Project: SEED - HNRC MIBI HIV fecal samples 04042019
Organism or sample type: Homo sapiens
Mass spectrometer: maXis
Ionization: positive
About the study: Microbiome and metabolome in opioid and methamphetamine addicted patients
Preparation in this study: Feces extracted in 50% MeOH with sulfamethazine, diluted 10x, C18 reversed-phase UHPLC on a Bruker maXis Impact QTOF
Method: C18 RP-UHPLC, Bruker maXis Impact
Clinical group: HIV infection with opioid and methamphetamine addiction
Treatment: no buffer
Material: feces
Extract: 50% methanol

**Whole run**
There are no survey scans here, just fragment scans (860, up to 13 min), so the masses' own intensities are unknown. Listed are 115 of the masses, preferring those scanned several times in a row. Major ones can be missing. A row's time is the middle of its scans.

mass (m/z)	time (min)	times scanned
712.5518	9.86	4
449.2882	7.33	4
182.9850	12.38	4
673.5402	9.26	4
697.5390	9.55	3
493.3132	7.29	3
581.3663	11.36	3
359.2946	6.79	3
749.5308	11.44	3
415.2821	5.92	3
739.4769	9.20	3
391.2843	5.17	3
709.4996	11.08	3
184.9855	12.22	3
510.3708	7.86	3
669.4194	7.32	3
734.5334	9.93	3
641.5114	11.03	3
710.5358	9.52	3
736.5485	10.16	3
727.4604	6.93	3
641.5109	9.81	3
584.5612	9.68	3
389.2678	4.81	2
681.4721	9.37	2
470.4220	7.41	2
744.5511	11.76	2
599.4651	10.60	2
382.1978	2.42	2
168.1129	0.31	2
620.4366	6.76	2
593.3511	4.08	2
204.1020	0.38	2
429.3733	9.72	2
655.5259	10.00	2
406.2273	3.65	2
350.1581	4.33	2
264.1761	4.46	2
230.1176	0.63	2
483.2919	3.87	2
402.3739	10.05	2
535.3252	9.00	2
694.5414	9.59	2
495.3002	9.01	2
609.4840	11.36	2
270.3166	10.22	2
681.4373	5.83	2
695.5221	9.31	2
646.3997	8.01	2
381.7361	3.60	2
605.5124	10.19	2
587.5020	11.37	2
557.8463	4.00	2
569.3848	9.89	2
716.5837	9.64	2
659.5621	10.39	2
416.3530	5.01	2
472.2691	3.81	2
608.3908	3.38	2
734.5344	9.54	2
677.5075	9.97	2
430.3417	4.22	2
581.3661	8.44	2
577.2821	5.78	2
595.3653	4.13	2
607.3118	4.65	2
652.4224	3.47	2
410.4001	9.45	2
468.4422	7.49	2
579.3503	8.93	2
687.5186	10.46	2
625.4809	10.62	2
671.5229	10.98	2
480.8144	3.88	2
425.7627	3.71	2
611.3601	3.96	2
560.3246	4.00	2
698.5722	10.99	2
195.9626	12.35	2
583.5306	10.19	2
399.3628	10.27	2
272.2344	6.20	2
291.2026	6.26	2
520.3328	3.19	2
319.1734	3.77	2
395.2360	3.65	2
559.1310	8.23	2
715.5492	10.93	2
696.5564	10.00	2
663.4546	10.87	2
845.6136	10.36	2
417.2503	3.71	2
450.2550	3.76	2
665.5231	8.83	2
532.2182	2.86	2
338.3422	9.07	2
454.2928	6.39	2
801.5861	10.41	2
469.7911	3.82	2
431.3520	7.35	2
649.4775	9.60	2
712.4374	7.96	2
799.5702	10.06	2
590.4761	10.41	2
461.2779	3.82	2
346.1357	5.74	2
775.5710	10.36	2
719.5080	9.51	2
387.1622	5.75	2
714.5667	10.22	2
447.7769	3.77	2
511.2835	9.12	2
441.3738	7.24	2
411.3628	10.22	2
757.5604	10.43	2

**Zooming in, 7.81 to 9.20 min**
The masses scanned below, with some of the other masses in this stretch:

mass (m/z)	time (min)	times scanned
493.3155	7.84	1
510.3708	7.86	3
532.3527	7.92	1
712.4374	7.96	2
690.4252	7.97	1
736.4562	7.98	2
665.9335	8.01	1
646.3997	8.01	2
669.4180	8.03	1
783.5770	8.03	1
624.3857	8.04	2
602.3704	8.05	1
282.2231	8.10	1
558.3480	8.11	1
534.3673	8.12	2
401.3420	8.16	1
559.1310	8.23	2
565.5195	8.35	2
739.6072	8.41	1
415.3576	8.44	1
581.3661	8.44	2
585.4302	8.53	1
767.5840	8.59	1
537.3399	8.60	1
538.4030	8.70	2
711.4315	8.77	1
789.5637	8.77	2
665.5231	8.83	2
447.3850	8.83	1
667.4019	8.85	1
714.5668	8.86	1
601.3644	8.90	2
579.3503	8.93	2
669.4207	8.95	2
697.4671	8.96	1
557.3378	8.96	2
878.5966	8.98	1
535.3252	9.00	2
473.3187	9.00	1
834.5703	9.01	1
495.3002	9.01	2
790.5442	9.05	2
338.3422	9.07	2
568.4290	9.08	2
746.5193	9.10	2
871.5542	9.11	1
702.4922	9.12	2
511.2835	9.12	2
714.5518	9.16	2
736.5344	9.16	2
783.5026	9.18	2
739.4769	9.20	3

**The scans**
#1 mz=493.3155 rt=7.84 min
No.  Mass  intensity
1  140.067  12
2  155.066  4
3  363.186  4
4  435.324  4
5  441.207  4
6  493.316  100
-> Ion formula probably C26H46NaO7+. This ion alone may not settle the call.

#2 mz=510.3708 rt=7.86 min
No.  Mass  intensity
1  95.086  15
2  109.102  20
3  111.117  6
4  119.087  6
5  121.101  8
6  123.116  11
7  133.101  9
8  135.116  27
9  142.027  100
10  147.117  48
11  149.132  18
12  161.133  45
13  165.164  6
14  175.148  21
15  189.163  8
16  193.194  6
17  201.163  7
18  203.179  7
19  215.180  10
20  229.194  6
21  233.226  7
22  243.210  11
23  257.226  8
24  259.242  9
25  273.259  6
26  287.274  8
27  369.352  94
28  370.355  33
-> Level 2: C29H52NO4P | [M+H]+ | CC(C)CCCC(C)C1CCC2C3CC=C4CC(OP(=O)(O)OCCN)CCC4(C)C3CCC12C.
Peak assignments: 369.352: C27H45+ (piece *C1CCC2(C)C(=CCC3C2CCC2(C)C(C(C)CCCC(C)C)CCC32)C1) | 287.274: C21H35+ | 273.259: C20H33+ | 259.242: C19H31+ | 257.226: C19H29+ | 243.210: C18H27+ | 233.226: C17H29+ | 229.194: C17H25+ | 215.180: C16H23+ | 203.179: C15H23+ | 201.163: C15H21+ | 189.163: C14H21+ | 175.148: C13H19+ | 165.164: C12H21+ | 161.133: C12H17+ | 149.132: C11H17+ | 147.117: C11H15+ | 142.027: C2H9NO4P+ | 135.116: C10H15+ | 133.101: C10H13+ | 123.116: C9H15+ | 121.101: C9H13+ | 111.117: C8H15+ | 109.102: C8H13+ | 95.086: C7H11+

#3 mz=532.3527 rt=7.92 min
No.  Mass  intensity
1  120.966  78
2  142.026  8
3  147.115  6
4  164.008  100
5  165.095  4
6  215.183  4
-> Elutes with scan 2, and the two masses fit one molecule, C29H52NO4P, as [M+H]+ there and [M+Na]+ here. [M+Na]+ of C29H52NO4P; a weak lead is CC(C)CCCC(C)C1CCC2C3CC=C4CC(OP(=O)(O)OCCN)CCC4(C)C3CCC12C or something close to it. Estimated probability 0.65. Likely class: Steroids and steroid derivatives.
Candidates for C29H52NO4P [M+Na]+, with the chance of each: CC(C)CCCC(C)C1CCC2C3CC=C4CC(OP(=O)(O)OCCN)CCC4(C)C3CCC12C 0.25 | none of these 0.75
Peak assignments: 164.008: C2H8NNaO4P+

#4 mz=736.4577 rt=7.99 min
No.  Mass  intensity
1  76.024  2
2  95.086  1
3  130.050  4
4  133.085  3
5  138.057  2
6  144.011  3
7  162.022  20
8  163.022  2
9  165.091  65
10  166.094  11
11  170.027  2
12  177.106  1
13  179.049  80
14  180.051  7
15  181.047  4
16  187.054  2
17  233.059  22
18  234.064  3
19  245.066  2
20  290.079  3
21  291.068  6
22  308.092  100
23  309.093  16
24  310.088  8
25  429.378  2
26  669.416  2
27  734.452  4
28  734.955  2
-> Likely formula C39H65N3O8S ([M+H]+, ion C39H66N3O8S+). Estimated probability 0.90.
Peak assignments: 291.068: C15H15O4S+ | 165.091: C10H13O2+ | 162.022: C5H8NO3S+

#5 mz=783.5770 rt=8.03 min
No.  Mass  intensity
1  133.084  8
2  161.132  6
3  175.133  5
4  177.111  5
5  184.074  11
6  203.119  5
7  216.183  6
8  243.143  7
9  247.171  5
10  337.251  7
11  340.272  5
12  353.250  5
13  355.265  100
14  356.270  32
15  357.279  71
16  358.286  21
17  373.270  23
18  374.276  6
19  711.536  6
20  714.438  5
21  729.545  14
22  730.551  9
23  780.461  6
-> [M+H]+ of C48H78O8; a weak lead is CC(CCC(=O)O)C1CCC2C3C(O)CC4CC(OC(=O)CCC(C)C5CCC6C7C(O)CC8CC(O)CCC8(C)C7CC(O)C56C)CCC4(C)C3CCC12C or something close to it. Estimated probability 0.51.
Candidates for C48H78O8 [M+H]+, with the chance of each: CC(CCC(=O)O)C1CCC2C3C(O)CC4CC(OC(=O)CCC(C)C5CCC6C7C(O)CC8CC(O)CCC8(C)C7CC(O)C56C)CCC4(C)C3CCC12C 0.40 | CC(CCC(=O)OC1CCC2(C)C(C1)CC(O)C1C2CC(O)C2(C)C(C(C)CCC(=O)O)CCC12)C1CCC2C3CCC4CC(O)CCC4(C)C3CC(O)C12C 0.12 | CC(CCC(=O)OC1CCC2(C)C(C1)CC(O)C1C2CC(O)C2(C)C(C(C)CCC(=O)O)CCC12)C1CCC2C3C(O)CC4CC(O)CCC4(C)C3CCC12C 0.07 | none of these 0.41
Peak assignments: 729.545: C48H73O5+ (loss of 3 H2O) | 711.536: C48H71O4+ | 358.286: C24H38O2+• | 357.279: C24H37O2+ | 355.265: C24H35O2+ | 353.250: C24H33O2+ | 337.251: C24H33O+ | 175.133: C9H19O3+ | 161.132: C12H17+

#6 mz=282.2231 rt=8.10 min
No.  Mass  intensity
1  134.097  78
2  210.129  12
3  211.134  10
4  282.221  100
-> Tentatively N-phenyl-4-(2,4,4-trimethylpentan-2-yl)aniline, CC(C)(C)CC(C)(C)c1ccc(Nc2ccccc2)cc1 (C20H27N, [M+H]+). Estimated probability 0.57. Likely class: Benzene and substituted derivatives.
Candidates for C20H27N [M+H]+, with the chance of each: N-phenyl-4-(2,4,4-trimethylpentan-2-yl)aniline, CC(C)(C)CC(C)(C)c1ccc(Nc2ccccc2)cc1 0.57 | DBDPA, CC(C)(C)c1ccc(Nc2ccc(C(C)(C)C)cc2)cc1 0.10 | 4-(2-methylheptan-2-yl)-N-phenylaniline, CCCCCC(C)(C)c1ccc(Nc2ccccc2)cc1 0.06 | none of these 0.27
Peak assignments: 282.221: C20H28N+ precursor | 211.134: C15H17N+• | 210.129: C15H16N+ (loss of C5H12) | 134.097: C9H12N+ (loss of C11H16)

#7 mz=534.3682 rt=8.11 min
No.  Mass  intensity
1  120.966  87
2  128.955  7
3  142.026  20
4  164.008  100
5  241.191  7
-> Likely formula C29H54NO4P ([M+Na]+, ion C29H54NNaO4P+). Estimated probability 0.87. Likely class: Steroids and steroid derivatives.
Candidates for C29H54NO4P [M+Na]+, with the chance of each: CC(C)CCCC(C)C1CCC2C3CCC4CC(OP(=O)(O)OCCN)CCC4(C)C3CCC12C (in silico) 0.21 | none of these 0.79
Peak assignments: 164.008: C2H8NNaO4P+

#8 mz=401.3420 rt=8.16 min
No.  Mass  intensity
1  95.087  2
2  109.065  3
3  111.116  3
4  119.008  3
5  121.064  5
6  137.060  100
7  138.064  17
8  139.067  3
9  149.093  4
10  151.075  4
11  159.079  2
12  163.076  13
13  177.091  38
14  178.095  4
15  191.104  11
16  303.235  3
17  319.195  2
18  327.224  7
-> Ion formula probably C27H45O2+. This ion alone may not settle the call. Estimated probability 0.59.
Peak assignments: 177.091: C11H13O2+ | 137.060: C8H9O2+ | 121.064: C8H9O+

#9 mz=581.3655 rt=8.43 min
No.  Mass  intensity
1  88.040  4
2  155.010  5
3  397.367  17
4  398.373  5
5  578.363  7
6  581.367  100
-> Ion formula probably C30H54NaO9+. This ion alone may not settle the call. Estimated probability 0.71.
Peak assignments: 581.367: C30H54NaO9+ precursor | 397.367: C25H49O3+ (loss of C5H5NaO6)

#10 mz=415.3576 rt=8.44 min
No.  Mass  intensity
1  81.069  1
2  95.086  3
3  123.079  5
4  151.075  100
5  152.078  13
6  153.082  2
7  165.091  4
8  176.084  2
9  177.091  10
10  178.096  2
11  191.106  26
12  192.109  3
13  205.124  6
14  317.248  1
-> Likely formula C28H46O2 ([M+H]+, ion C28H47O2+). Estimated probability 0.70. Likely class: Prenol lipids.
Candidates for C28H46O2 [M+H]+, with the chance of each: CC(C)=CCCC(C)CCCC(C)CCCC1(C)CCc2cc(O)c(C)c(C)c2O1 0.28 | CC(C)=CCCC(C)CCCC(C)CCCC1(C)CCc2c(C)c(O)cc(C)c2O1 0.13 | none of these 0.59
Peak assignments: 191.106: C12H15O2+ | 177.091: C11H13O2+ | 165.091: C10H13O2+ | 151.075: C9H11O2+

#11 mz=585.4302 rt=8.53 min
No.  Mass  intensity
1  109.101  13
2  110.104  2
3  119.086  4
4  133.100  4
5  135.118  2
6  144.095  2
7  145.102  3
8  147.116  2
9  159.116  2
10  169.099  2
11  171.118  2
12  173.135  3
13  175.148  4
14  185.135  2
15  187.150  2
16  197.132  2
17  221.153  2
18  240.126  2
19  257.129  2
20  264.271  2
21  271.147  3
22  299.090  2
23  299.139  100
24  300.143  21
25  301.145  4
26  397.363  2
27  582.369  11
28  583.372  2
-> The ion is C40H57O3+. This scan alone may not settle the call. Some main peaks are unassigned, so the spectrum may be mixed.

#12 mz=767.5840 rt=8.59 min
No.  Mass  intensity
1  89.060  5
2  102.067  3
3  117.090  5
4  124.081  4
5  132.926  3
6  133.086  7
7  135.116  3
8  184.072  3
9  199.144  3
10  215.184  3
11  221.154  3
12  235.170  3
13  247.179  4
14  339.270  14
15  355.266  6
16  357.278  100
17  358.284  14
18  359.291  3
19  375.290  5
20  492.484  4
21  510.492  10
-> Likely formula C48H78O7 ([M+H]+, ion C48H79O7+). Estimated probability 0.86. Likely class: Steroids and steroid derivatives.
Candidates for C48H78O7 [M+H]+, with the chance of each: CC(CCC(=O)OC1CCC2(C)C(C1)CC(O)C1C2CCC2(C)C(C(C)CCC(=O)O)CCC12)C1CCC2C3C(O)CC4CC(O)CCC4(C)C3CCC12C 0.12 | CC(CCC(=O)OC1CCC2(C)C(CCC3C2CC(O)C2(C)C(C(C)CCC(=O)O)CCC32)C1)C1CCC2C3CCC4CC(O)CCC4(C)C3CC(O)C12C 0.08 | CC(CCC(=O)O)C1CCC2C3C(O)CC4CC(OC(=O)CCC(C)C5CCC6C7CCC8CC(O)CCC8(C)C7CC(O)C56C)CCC4(C)C3CCC12C 0.03 | CC(CCC(=O)OC1CCC2(C)C(C1)CC(O)C1C2CCC2(C)C(C(C)CCC(=O)O)CCC12)C1CCC2C3CC(O)C4CC(O)CCC4(C)C3CCC12C 0.03 | CC(CCC(=O)OC1CC2CC(O)CCC2(C)C2CCC3(C)C(C(C)CCC(=O)O)CCC3C12)C1CCC2C3C(O)CC4CC(O)CCC4(C)C3CCC12C 0.03 | none of these 0.71
Peak assignments: 375.290: C24H39O3+ | 357.278: C24H37O2+ | 339.270: C24H35O+

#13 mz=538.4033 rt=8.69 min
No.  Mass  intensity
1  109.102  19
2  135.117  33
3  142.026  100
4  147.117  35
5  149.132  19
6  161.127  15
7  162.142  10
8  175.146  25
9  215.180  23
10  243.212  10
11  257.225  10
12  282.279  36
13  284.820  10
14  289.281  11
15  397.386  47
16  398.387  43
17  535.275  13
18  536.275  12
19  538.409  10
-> Likely formula C31H56NO4P ([M+H]+, ion C31H57NO4P+). Estimated probability 0.79.
Candidates, with the chance of each: C=COP(=O)(OCC)OC1CCC2(C)C(=CCC3C2CCC2(C)C(C(C)CCCC(C)C)CCC32)C1 as [M+NH4]+ 0.14 | CCC(CCC(C)C1CCC2C3CC=C4CC(OP(=O)(O)OCCN)CCC4(C)C3CCC12C)C(C)C as [M+H]+ 0.13 | none of these 0.73
Peak assignments: 282.279: C18H36NO+ | 257.225: C19H29+ | 243.212: C18H27+ | 215.180: C16H23+ | 149.132: C11H17+ | 147.117: C11H15+ | 142.026: C2H9NO4P+ | 135.117: C10H15+ | 109.102: C8H13+

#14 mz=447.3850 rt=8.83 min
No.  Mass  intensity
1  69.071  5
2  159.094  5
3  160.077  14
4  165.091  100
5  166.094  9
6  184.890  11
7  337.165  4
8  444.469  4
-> Ion formula probably C29H51O3+. Estimated probability 0.72. Likely class: Prenol lipids.
Candidates for C29H50O3 [M+H]+, with the chance of each: 13-hydroxy-alpha-tocopherol, Cc1c(C)c2c(c(C)c1O)CCC(C)(CCCC(C)CCCC(C)CCCC(C)CO)O2 0.16 | Cc1c(C)c2c(c(C)c1O)CCC(C)(CCCC(C)CC(O)CC(C)CCCC(C)C)O2 0.06 | Tocopherylquinone, CC1=C(C)C(=O)C(CCC(C)(O)CCCC(C)CCCC(C)CCCC(C)C)=C(C)C1=O 0.04 | Cc1c(C)c2c(c(C)c1O)CCC(C)(CCCCCCCCCCCCCCCCO)O2 0.03 | none of these 0.71
Peak assignments: 165.091: C10H13O2+

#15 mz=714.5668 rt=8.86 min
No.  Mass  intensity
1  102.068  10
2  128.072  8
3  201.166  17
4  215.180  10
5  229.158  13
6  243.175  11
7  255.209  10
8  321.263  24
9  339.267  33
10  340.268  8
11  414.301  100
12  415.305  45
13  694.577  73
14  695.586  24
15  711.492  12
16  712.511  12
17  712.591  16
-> Likely formula C44H75NO6 ([M+H]+, ion C44H76NO6+). Estimated probability 0.80.
Candidates for C44H75NO6 [M+H]+, with the chance of each: CCCCCCCCC=CCCCCCCCC(=O)OC1CCC2(C)C(CCC3C2CC(O)C2(C)C(C(C)CCC(=O)NCC(=O)O)CCC32)C1 (in silico) 0.13 | none of these 0.87
Peak assignments: 414.301: C26H40NO3+ | 339.267: C24H35O+ | 321.263: C17H37O5+ | 243.175: C17H23O+ | 229.158: C16H21O+ | 215.180: C16H23+ | 128.072: C6H10NO2+

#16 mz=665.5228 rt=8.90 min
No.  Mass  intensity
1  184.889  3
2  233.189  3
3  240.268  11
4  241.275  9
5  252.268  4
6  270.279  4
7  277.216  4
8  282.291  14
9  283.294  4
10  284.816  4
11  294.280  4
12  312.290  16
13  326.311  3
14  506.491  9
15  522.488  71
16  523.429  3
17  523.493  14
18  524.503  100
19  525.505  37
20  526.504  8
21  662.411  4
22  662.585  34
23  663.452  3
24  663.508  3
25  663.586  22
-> Tentatively the lipid PE-Cer 33:0;O3 (C35H73N2O7P, [M+H]+). Estimated probability 0.56.
Peak assignments: 524.503: C33H66NO3+ (loss of C2H8NO4P) | 522.488: C33H64NO3+ | 506.491: C33H64NO2+ | 312.290: C19H38NO2+ | 294.280: C19H36NO+ | 277.216: C18H29O2+ | 270.279: C17H36NO+ | 252.268: C17H34N+ | 240.268: C16H34N+

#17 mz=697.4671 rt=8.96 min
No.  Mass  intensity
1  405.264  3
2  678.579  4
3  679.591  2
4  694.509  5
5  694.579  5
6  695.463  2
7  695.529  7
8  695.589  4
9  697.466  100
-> Ion formula probably C40H66NaO8+. This ion alone may not settle the call.

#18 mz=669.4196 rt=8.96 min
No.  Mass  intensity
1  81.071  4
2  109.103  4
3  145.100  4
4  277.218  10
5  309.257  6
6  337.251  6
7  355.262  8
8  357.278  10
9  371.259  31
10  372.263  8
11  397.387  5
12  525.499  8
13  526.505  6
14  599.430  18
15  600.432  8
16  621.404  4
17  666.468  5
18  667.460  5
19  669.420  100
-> Ion formula probably C34H62NaO11+. This ion alone may not settle the call.

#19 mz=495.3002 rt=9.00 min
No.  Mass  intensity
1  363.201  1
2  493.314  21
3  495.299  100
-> Ion formula probably C33H39N2O2+. This scan alone may not settle the call.

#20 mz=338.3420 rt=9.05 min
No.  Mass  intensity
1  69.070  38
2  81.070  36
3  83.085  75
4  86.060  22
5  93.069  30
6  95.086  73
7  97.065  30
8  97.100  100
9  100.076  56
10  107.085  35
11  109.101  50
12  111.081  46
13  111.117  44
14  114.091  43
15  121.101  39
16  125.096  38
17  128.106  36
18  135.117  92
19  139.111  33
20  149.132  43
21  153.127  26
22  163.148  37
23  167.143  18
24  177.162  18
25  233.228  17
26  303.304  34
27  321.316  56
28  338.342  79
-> Likely formula C22H43NO ([M+H]+, ion C22H44NO+). Estimated probability 0.96. Likely class: Fatty Acyls.
Peak assignments: 338.342: C22H44NO+ precursor | 321.316: C22H41O+ (loss of NH3) | 303.304: C22H39+ (loss of H2O + NH3) | 167.143: C11H19O+ (loss of C11H25N) | 163.148: C12H19+ | 153.127: C10H17O+ (loss of C12H27N) | 149.132: C11H17+ | 139.111: C9H15O+ (loss of C13H29N) | 135.117: C10H15+ | 128.106: C7H14NO+ | 125.096: C8H13O+ | 121.101: C9H13+ | 114.091: C6H12NO+ | 111.117: C8H15+ | 111.081: C7H11O+ | 109.101: C8H13+ | 107.085: C8H11+ | 100.076: C5H10NO+ | 97.100: C7H13+ | 97.065: C6H9O+ | 95.086: C7H11+ | 93.069: C7H9+ | 86.060: C4H8NO+ | 83.085: C6H11+ | 81.070: C6H9+ | 69.070: C5H9+

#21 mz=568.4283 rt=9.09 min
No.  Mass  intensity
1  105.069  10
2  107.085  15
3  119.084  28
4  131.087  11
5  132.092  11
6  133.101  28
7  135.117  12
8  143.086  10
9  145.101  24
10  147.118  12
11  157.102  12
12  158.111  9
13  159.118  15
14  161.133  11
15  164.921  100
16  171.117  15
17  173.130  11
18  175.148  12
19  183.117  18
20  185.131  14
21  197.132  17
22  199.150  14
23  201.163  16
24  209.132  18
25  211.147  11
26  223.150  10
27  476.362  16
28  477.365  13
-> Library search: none. Formula: undetermined. Precursor loses C3H9NO2 to 477.365. Small ions: 171.117 C13H15+, 161.133 C12H17+, 159.118 C12H15+, 145.101 C11H13+, 143.086 C11H11+, 135.117 C10H15+, 133.101 C10H13+, 105.069 C8H9+.

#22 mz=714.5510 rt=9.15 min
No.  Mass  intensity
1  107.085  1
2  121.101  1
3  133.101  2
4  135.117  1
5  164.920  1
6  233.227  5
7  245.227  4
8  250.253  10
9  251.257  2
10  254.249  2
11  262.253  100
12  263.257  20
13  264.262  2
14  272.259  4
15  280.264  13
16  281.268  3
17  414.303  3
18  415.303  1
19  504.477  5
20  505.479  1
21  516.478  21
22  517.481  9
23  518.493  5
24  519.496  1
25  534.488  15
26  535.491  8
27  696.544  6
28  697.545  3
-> Tentatively the lipid HexCer 34:2;O3 (C40H75NO9, [M+H]+). Estimated probability 0.53.
Peak assignments: 696.544: C40H74NO8+ (loss of H2O) | 534.488: C34H64NO3+ (loss of C6H12O6) | 518.493: C34H64NO2+ (loss of C6H12O7) | 516.478: C34H62NO2+ (loss of C6H14O7) | 504.477: C33H62NO2+ | 280.264: C18H34NO+ | 272.259: C16H34NO2+ | 262.253: C18H32N+ | 250.253: C17H32N+ | 245.227: C18H29+ | 233.227: C17H29+

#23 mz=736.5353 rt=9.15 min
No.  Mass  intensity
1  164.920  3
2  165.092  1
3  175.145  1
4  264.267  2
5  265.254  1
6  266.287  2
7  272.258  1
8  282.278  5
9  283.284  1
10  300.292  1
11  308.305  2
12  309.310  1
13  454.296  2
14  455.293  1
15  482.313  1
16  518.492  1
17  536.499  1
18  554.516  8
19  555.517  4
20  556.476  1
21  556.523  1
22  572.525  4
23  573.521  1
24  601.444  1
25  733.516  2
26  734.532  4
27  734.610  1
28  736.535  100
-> Elutes with scan 22, and together they fit one molecule, C40H75NO9, as [M+H]+ there and [M+Na]+ here. The ion is then C40H75NNaO9+.

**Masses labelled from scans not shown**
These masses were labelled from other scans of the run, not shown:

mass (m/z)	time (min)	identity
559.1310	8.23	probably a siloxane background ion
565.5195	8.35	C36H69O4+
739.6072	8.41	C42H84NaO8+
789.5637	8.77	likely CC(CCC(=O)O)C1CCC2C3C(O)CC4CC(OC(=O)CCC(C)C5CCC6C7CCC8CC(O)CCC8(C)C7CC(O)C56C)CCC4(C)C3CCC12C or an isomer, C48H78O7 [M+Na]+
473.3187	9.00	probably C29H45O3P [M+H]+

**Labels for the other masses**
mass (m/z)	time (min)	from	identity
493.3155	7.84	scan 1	tentatively C26H46NaO7+
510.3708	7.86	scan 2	putatively CC(C)CCCC(C)C1CCC2C3CC=C4CC(OP(=O)(O)OCCN)CCC4(C)C3CCC12C, C29H52NO4P [M+H]+
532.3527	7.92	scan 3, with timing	probably [M+Na]+ of the molecule that gives 510.3708 (C29H52NO4P)
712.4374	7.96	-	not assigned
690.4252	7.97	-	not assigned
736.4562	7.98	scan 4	probably C39H65N3O8S [M+H]+
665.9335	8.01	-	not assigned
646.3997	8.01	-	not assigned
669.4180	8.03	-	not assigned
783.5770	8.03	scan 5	tentatively CC(CCC(=O)O)C1CCC2C3C(O)CC4CC(OC(=O)CCC(C)C5CCC6C7C(O)CC8CC(O)CCC8(C)C7CC(O)C56C)CCC4(C)C3CCC12C or an isomer, C48H78O8 [M+H]+
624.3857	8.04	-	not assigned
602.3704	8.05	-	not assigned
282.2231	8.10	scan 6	tentatively N-phenyl-4-(2,4,4-trimethylpentan-2-yl)aniline, C20H27N [M+H]+, usually a lab contaminant
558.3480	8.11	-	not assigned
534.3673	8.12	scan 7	probably C29H54NO4P [M+Na]+
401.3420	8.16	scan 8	tentatively C27H45O2+
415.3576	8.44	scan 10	probably C28H46O2 [M+H]+
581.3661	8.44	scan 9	tentatively C30H54NaO9+
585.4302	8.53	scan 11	probably C40H57O3+ (the spectrum may be mixed)
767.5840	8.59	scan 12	probably C48H78O7 [M+H]+
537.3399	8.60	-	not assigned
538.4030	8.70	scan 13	probably C31H56NO4P [M+H]+
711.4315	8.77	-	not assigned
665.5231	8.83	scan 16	tentatively PE-Cer 33:0;O3, C35H73N2O7P [M+H]+
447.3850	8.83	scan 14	tentatively C29H51O3+
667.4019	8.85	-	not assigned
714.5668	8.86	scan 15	probably C44H75NO6 [M+H]+
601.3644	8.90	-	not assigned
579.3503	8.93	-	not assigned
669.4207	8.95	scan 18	tentatively C34H62NaO11+
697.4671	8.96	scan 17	tentatively C40H66NaO8+
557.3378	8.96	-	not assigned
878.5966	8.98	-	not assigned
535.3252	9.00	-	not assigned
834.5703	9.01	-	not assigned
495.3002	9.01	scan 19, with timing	tentatively C33H39N2O2+, though it may just be [M+Na]+ of the molecule that gives 473.3187 (C29H45O3P)
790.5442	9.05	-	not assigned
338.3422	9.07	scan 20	probably C22H43NO [M+H]+
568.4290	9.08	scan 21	not assigned
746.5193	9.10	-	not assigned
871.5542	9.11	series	probably a PEG-type polymer or detergent, one of a series 44.026 Da apart in neutral mass
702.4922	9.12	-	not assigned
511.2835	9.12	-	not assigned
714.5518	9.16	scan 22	tentatively HexCer 34:2;O3, C40H75NO9 [M+H]+
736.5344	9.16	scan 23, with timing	probably [M+Na]+ of the molecule that gives 714.5518 (tentatively HexCer 34:2;O3)
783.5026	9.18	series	probably a PEG-type polymer or detergent, one of a series 44.026 Da apart in neutral mass
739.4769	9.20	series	probably a PEG-type polymer or detergent, one of a series 44.026 Da apart in neutral mass

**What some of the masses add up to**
- At 7.86 min, 2 masses probably come from one molecule, putatively CC(C)CCCC(C)C1CCC2C3CC=C4CC(OP(=O)(O)OCCN)CCC4(C)C3CCC12C (C29H52NO4P): 510.3708 [M+H]+ and 532.3527 [M+Na]+.
- At 9.16 min, 2 masses probably come from one molecule, tentatively HexCer 34:2;O3 (C40H75NO9): 714.5518 [M+H]+ and 736.5344 [M+Na]+.